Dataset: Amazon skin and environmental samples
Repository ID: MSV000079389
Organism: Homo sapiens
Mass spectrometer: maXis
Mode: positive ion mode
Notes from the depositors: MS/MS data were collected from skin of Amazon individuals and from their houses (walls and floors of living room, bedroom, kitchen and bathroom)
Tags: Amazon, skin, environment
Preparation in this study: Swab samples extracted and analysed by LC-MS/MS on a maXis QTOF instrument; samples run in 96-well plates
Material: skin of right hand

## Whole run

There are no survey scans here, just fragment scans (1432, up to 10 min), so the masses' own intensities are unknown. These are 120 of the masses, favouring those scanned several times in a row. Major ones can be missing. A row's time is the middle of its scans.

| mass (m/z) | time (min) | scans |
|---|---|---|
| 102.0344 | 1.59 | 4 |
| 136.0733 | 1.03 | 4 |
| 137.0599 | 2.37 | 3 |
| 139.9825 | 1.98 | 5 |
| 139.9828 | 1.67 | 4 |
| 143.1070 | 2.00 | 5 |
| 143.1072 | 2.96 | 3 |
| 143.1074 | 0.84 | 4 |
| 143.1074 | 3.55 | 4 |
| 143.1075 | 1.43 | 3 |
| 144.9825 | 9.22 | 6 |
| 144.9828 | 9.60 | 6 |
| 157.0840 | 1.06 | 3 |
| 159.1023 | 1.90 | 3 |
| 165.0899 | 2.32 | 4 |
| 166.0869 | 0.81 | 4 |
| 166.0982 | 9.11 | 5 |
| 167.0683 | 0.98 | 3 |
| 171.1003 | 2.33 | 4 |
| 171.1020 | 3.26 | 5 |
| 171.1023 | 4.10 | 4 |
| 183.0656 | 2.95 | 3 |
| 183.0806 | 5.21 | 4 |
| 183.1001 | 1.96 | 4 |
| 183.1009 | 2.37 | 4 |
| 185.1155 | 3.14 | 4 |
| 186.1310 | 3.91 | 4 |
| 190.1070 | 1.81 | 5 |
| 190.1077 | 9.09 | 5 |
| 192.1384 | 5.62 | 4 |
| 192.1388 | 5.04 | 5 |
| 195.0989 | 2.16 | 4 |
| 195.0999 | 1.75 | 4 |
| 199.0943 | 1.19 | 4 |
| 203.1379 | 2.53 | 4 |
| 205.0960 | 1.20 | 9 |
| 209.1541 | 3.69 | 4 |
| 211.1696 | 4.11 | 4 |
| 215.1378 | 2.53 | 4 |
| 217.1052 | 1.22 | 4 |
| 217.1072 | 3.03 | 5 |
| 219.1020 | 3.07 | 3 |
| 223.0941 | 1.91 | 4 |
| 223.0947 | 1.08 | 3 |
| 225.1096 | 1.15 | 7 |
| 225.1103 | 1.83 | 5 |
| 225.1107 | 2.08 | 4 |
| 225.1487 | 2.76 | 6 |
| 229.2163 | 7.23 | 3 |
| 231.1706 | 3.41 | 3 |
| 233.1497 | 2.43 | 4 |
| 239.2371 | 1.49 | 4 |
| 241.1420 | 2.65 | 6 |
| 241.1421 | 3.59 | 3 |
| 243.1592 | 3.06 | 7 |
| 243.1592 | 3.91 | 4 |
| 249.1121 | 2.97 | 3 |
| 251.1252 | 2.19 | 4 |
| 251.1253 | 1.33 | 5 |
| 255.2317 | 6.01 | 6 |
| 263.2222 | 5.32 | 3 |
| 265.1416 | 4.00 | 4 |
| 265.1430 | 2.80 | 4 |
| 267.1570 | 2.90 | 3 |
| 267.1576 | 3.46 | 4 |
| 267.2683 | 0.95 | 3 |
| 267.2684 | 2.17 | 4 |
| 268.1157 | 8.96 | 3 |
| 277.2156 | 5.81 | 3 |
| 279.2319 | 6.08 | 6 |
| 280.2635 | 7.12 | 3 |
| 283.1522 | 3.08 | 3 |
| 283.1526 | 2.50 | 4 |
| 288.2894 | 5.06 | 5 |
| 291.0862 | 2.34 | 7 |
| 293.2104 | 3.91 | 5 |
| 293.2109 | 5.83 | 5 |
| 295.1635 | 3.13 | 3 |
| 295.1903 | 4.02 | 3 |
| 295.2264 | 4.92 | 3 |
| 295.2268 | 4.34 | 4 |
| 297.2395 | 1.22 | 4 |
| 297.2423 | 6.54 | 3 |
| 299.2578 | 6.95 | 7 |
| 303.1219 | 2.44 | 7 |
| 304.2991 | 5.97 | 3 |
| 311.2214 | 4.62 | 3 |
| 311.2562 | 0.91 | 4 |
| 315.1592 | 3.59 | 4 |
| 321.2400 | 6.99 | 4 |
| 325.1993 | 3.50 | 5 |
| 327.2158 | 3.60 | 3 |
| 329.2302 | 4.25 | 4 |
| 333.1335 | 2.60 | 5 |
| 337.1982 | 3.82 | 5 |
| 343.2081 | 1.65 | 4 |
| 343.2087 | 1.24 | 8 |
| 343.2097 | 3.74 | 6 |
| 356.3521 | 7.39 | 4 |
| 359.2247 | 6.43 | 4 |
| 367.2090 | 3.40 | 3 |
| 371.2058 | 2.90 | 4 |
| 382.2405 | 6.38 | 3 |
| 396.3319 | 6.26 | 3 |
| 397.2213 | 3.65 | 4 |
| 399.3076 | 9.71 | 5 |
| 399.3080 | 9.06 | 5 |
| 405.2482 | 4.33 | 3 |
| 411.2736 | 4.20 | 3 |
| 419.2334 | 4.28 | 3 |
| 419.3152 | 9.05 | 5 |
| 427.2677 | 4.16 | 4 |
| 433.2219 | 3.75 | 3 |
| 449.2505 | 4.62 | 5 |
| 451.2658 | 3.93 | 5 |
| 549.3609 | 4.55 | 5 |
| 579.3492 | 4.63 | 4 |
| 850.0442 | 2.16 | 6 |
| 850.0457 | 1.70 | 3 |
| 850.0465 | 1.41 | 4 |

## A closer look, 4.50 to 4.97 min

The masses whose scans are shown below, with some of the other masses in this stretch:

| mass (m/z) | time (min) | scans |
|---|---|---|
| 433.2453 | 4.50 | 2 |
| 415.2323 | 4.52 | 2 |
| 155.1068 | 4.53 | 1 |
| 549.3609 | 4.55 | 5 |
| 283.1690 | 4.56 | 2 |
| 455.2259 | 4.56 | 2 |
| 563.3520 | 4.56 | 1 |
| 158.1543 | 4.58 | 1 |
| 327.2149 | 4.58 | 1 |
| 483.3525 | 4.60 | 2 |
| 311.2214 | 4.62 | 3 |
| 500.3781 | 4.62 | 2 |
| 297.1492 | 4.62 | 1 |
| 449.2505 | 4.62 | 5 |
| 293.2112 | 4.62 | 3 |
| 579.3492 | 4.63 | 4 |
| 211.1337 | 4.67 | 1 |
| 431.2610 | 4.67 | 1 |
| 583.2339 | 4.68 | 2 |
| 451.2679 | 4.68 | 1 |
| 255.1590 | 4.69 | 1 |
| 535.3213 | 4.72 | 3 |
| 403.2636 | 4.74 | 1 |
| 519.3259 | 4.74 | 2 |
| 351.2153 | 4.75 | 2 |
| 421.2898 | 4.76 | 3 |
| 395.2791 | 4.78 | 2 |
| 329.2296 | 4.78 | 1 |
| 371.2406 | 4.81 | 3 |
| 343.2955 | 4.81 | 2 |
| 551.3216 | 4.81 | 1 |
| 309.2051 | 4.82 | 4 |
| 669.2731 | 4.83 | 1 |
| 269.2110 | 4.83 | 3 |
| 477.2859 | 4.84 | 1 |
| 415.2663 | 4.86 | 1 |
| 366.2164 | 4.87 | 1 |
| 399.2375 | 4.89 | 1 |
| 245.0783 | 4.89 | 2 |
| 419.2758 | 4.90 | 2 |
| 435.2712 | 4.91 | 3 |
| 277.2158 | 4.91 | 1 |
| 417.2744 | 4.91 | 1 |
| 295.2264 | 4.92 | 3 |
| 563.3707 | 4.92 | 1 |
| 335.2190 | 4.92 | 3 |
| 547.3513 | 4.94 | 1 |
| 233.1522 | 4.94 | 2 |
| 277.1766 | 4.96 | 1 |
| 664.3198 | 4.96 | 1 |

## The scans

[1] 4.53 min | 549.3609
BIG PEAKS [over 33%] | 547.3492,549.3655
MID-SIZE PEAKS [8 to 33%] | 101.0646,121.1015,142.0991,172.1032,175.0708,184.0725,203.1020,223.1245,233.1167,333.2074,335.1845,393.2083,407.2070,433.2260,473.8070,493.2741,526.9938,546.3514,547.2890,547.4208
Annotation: Small ions: 121.1015 C9H13+.

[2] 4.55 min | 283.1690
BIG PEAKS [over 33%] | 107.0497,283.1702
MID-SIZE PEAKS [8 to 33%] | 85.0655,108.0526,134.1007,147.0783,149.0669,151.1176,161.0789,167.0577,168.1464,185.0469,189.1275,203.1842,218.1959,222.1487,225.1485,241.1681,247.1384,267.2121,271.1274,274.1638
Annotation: Ion formula probably C19H23O2+.
Peaks:
- 85.0655: C5H9O+ loss of C14H14O
- 107.0497: C7H7O+ loss of C12H16O
- 189.1275: C13H17O+ loss of C6H6O
- 283.1702: precursor

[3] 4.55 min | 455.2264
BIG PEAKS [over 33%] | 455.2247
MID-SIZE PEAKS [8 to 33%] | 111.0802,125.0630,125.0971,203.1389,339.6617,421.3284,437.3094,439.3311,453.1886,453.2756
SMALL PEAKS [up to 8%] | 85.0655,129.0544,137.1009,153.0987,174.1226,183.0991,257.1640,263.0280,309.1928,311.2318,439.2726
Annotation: Composition C21H36NaO9+; not identified further. This ion alone may not settle the call.

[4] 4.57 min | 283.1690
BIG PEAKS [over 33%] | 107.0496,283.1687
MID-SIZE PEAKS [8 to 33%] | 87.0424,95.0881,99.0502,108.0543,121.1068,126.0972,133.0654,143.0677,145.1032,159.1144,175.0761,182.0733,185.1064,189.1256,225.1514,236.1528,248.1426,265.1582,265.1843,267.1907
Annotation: Ion formula probably C19H23O2+.
Peaks:
- 107.0496: C7H7O+ loss of C12H16O
- 133.0654: C9H9O+ loss of C10H14O
- 175.0761: C11H11O2+ loss of C8H12
- 182.0733: C13H10O+•
- 265.1582: C19H21O+ loss of H2O
- 283.1687: precursor
Structure candidates for C19H22O2 [M+H]+, most likely first:
- 4-[1-(4-hydroxyphenyl)-3-methylcyclohexyl]phenol, CC1CCCC(c2ccc(O)cc2)(c2ccc(O)cc2)C1: 13%
- 4-[1-(4-hydroxyphenyl)-4-methylcyclohexyl]phenol, CC1CCC(c2ccc(O)cc2)(c2ccc(O)cc2)CC1: 6%
- 4-[(E,3S)-3-hydroxy-7-phenylhept-6-enyl]phenol, Oc1ccc(CCC(O)CCC=Cc2ccccc2)cc1: 4%
- other: 77%

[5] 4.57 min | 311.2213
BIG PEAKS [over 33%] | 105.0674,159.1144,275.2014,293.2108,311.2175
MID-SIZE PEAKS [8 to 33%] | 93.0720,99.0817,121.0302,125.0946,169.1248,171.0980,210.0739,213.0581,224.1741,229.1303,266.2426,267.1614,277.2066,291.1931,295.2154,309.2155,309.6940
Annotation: Neutral losses: H2O to 293.2108.

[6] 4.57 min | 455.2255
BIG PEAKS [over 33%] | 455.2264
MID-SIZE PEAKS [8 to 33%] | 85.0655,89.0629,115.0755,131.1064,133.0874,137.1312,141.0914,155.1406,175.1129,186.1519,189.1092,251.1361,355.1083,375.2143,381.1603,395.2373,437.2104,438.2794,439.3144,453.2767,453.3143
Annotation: Composition C21H36NaO9+; not identified further. This ion alone may not settle the call.

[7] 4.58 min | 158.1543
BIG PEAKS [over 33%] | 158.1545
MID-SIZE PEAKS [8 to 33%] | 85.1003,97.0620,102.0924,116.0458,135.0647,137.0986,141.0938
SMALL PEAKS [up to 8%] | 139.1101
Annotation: Likely formula C9H19NO ([M+H]+, ion C9H20NO+).

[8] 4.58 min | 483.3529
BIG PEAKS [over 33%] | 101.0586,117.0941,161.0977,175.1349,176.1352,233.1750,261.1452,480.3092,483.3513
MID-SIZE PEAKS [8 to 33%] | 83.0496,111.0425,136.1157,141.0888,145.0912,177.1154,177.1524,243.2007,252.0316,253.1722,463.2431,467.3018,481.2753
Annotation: Ion formula probably C24H51O9+. This scan alone may not settle the call. Some main peaks are unassigned, so the spectrum may be mixed.

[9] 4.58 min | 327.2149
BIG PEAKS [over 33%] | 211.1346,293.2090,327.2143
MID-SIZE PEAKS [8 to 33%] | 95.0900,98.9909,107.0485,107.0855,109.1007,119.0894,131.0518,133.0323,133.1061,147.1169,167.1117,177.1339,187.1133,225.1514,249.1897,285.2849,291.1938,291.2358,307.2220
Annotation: Ion formula probably C18H31O5+. This scan alone may not settle the call. Some main peaks are unassigned, so the spectrum may be mixed.

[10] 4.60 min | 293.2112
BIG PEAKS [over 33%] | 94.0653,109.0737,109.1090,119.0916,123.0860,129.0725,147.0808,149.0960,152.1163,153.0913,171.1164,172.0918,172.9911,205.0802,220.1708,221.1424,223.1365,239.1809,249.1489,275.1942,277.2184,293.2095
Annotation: Ion formula probably C18H29O3+. This scan alone may not settle the call. Some main peaks are unassigned, so the spectrum may be mixed.

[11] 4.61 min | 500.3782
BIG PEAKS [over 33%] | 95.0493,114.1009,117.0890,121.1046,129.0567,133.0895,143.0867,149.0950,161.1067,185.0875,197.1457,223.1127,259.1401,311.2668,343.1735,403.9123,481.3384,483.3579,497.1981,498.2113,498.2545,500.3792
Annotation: Ion formula probably C24H54NO9+. This spectrum alone may not be enough to confirm it.

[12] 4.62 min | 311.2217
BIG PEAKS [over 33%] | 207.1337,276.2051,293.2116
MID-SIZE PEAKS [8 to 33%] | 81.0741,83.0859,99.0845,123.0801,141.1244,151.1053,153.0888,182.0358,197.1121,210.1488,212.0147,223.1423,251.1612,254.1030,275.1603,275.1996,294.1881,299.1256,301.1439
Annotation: Neutral losses: H2O to 293.2116, 2 H2O to 275.1996. Small ions: 83.0859 C6H11+.

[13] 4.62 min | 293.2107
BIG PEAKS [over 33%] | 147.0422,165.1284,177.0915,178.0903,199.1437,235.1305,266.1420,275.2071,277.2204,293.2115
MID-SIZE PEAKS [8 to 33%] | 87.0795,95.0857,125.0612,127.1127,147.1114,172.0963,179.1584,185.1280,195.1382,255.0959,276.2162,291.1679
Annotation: Ion formula probably C18H29O3+. This scan alone may not settle the call. Some main peaks are unassigned, so the spectrum may be mixed.

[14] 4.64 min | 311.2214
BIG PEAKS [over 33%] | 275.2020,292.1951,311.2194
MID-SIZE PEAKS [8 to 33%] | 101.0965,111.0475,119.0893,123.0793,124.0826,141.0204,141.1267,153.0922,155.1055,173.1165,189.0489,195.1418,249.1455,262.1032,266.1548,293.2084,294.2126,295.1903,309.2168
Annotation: Likely formula C18H30O4 ([M+H]+, ion C18H31O4+). Some main peaks are unassigned, so the spectrum may be mixed.

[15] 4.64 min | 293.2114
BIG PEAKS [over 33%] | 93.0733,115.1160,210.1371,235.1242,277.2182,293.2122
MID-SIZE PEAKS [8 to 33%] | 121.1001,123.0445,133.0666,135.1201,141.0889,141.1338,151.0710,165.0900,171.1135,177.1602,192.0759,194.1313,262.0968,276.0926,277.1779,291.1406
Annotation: Ion formula probably C18H29O3+. Some main peaks are unassigned, so the spectrum may be mixed.

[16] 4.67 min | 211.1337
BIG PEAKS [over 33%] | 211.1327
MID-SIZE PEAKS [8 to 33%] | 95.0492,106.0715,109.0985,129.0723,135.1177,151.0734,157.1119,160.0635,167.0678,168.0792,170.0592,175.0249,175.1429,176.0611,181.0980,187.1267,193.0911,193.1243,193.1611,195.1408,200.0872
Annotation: Ion formula probably C12H19O3+. Some main peaks are unassigned, so the spectrum may be mixed.

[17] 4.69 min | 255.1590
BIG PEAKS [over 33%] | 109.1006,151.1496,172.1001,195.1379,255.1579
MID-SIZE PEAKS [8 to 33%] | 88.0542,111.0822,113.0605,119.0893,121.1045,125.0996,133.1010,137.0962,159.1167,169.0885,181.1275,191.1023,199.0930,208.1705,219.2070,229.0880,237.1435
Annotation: Ion formula probably C14H23O4+.

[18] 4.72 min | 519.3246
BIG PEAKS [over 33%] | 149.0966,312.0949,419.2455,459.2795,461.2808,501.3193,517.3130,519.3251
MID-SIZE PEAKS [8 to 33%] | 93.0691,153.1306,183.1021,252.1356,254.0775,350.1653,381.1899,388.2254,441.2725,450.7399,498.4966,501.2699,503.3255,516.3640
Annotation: Small ions: 149.0966 C10H13O+, 93.0691 C7H9+.

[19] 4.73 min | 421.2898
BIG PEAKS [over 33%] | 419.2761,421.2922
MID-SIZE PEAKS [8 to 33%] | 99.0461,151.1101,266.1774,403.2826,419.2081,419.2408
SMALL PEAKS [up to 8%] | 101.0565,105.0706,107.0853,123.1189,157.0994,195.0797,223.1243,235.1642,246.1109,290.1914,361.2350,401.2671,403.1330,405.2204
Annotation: Small ions: 107.0853 C8H11+, 105.0706 C8H9+.

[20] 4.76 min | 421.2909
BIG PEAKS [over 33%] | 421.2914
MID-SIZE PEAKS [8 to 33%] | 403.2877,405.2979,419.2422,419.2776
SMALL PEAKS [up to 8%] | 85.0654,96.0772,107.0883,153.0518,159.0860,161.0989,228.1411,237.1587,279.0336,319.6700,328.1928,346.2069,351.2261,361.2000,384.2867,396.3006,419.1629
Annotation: Small ions: 85.0654 C5H9O+.

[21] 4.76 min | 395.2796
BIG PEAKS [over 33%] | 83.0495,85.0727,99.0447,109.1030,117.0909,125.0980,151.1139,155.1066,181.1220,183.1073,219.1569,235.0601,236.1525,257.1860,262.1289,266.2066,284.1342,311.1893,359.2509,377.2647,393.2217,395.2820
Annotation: Ion formula probably C23H39O5+. Some main peaks are unassigned, so the spectrum may be mixed.

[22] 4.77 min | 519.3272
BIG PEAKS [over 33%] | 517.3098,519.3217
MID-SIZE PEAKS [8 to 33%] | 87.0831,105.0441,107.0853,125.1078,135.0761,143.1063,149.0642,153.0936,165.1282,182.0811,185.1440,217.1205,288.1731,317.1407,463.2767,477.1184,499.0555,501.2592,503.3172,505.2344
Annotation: Small ions: 165.1282 C11H17O+, 125.1078 C7H13N2+, 107.0853 C8H11+, 105.0441 C6H5N2+.

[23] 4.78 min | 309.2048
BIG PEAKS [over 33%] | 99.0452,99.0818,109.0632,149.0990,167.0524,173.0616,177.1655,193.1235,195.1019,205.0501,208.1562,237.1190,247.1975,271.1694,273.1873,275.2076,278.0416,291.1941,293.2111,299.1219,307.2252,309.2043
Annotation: Composition C18H29O4+; not identified further. This scan alone may not settle the call.

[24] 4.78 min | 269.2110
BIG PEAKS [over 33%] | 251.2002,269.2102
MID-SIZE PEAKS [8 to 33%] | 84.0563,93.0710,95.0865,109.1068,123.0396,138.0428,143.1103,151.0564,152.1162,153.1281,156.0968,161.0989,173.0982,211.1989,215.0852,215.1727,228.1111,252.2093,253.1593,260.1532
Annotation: Ion formula probably C16H29O3+. Some main peaks are unassigned, so the spectrum may be mixed.

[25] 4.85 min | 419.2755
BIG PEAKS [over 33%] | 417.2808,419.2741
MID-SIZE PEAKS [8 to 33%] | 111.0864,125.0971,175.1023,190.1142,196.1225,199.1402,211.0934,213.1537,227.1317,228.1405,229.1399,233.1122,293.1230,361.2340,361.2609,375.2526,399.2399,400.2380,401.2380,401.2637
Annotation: Neutral losses: H2O to 401.2637. Small ions: 125.0971 C8H13O+.

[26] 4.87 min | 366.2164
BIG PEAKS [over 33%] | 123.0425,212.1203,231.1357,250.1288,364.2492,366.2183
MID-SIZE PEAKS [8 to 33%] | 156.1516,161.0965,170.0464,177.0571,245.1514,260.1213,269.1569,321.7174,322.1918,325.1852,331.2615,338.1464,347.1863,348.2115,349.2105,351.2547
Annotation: No confident match or formula.

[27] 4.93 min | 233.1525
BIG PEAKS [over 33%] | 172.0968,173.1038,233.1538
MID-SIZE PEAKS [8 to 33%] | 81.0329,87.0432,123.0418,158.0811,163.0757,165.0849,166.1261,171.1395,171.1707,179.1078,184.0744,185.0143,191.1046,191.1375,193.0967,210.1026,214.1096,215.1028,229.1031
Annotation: Neutral losses: C3H6 to 191.1046. Small ions: 87.0432 C4H7O2+.

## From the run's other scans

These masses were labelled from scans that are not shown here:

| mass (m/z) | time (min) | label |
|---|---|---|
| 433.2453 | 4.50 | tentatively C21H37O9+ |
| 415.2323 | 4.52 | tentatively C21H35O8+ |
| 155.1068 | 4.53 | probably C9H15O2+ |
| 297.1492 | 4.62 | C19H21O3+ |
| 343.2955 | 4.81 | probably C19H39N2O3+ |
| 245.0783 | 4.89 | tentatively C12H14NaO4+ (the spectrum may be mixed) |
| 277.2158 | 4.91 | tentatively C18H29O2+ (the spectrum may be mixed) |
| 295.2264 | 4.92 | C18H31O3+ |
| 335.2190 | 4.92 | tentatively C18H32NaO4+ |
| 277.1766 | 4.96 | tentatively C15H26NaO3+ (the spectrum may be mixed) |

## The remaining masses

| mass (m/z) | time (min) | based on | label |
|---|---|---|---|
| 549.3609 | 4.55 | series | probably a PEG-type polymer or detergent, in a series with steps of C2H4O |
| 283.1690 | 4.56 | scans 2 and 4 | tentatively C19H23O2+ |
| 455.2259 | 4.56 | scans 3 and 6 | probably C21H36NaO9+ |
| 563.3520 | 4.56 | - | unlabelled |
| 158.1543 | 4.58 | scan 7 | probably C9H19NO [M+H]+ |
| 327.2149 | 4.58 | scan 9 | tentatively C18H31O5+ (the spectrum may be mixed) |
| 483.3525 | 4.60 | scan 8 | tentatively C24H51O9+ (the spectrum may be mixed) |
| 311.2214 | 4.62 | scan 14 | probably C18H30O4 [M+H]+ (the spectrum may be mixed) |
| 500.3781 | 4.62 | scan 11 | tentatively C24H54NO9+ |
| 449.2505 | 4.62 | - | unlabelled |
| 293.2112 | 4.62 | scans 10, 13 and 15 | tentatively C18H29O3+ (the spectrum may be mixed) |
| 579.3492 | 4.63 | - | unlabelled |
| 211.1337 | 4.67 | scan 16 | tentatively C12H19O3+ (the spectrum may be mixed) |
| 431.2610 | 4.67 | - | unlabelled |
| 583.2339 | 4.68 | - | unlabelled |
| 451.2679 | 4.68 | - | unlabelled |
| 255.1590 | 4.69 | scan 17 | tentatively C14H23O4+ |
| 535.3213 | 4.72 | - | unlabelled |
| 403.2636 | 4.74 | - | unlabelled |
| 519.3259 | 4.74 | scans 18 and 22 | unlabelled |
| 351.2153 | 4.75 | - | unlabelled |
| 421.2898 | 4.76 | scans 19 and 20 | unlabelled |
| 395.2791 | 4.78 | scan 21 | tentatively C23H39O5+ (the spectrum may be mixed) |
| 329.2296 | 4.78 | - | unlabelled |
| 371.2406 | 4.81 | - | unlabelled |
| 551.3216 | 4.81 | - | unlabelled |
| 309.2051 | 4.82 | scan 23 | probably C18H29O4+ |
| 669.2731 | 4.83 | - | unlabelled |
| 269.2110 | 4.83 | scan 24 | tentatively C16H29O3+ (the spectrum may be mixed) |
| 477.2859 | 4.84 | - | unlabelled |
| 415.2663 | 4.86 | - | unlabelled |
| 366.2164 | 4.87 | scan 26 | unlabelled |
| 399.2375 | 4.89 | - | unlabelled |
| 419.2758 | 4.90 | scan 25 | unlabelled |
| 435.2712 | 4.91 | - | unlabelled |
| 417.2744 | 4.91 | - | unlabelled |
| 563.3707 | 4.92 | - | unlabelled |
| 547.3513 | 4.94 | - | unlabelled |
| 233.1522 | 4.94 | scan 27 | unlabelled |
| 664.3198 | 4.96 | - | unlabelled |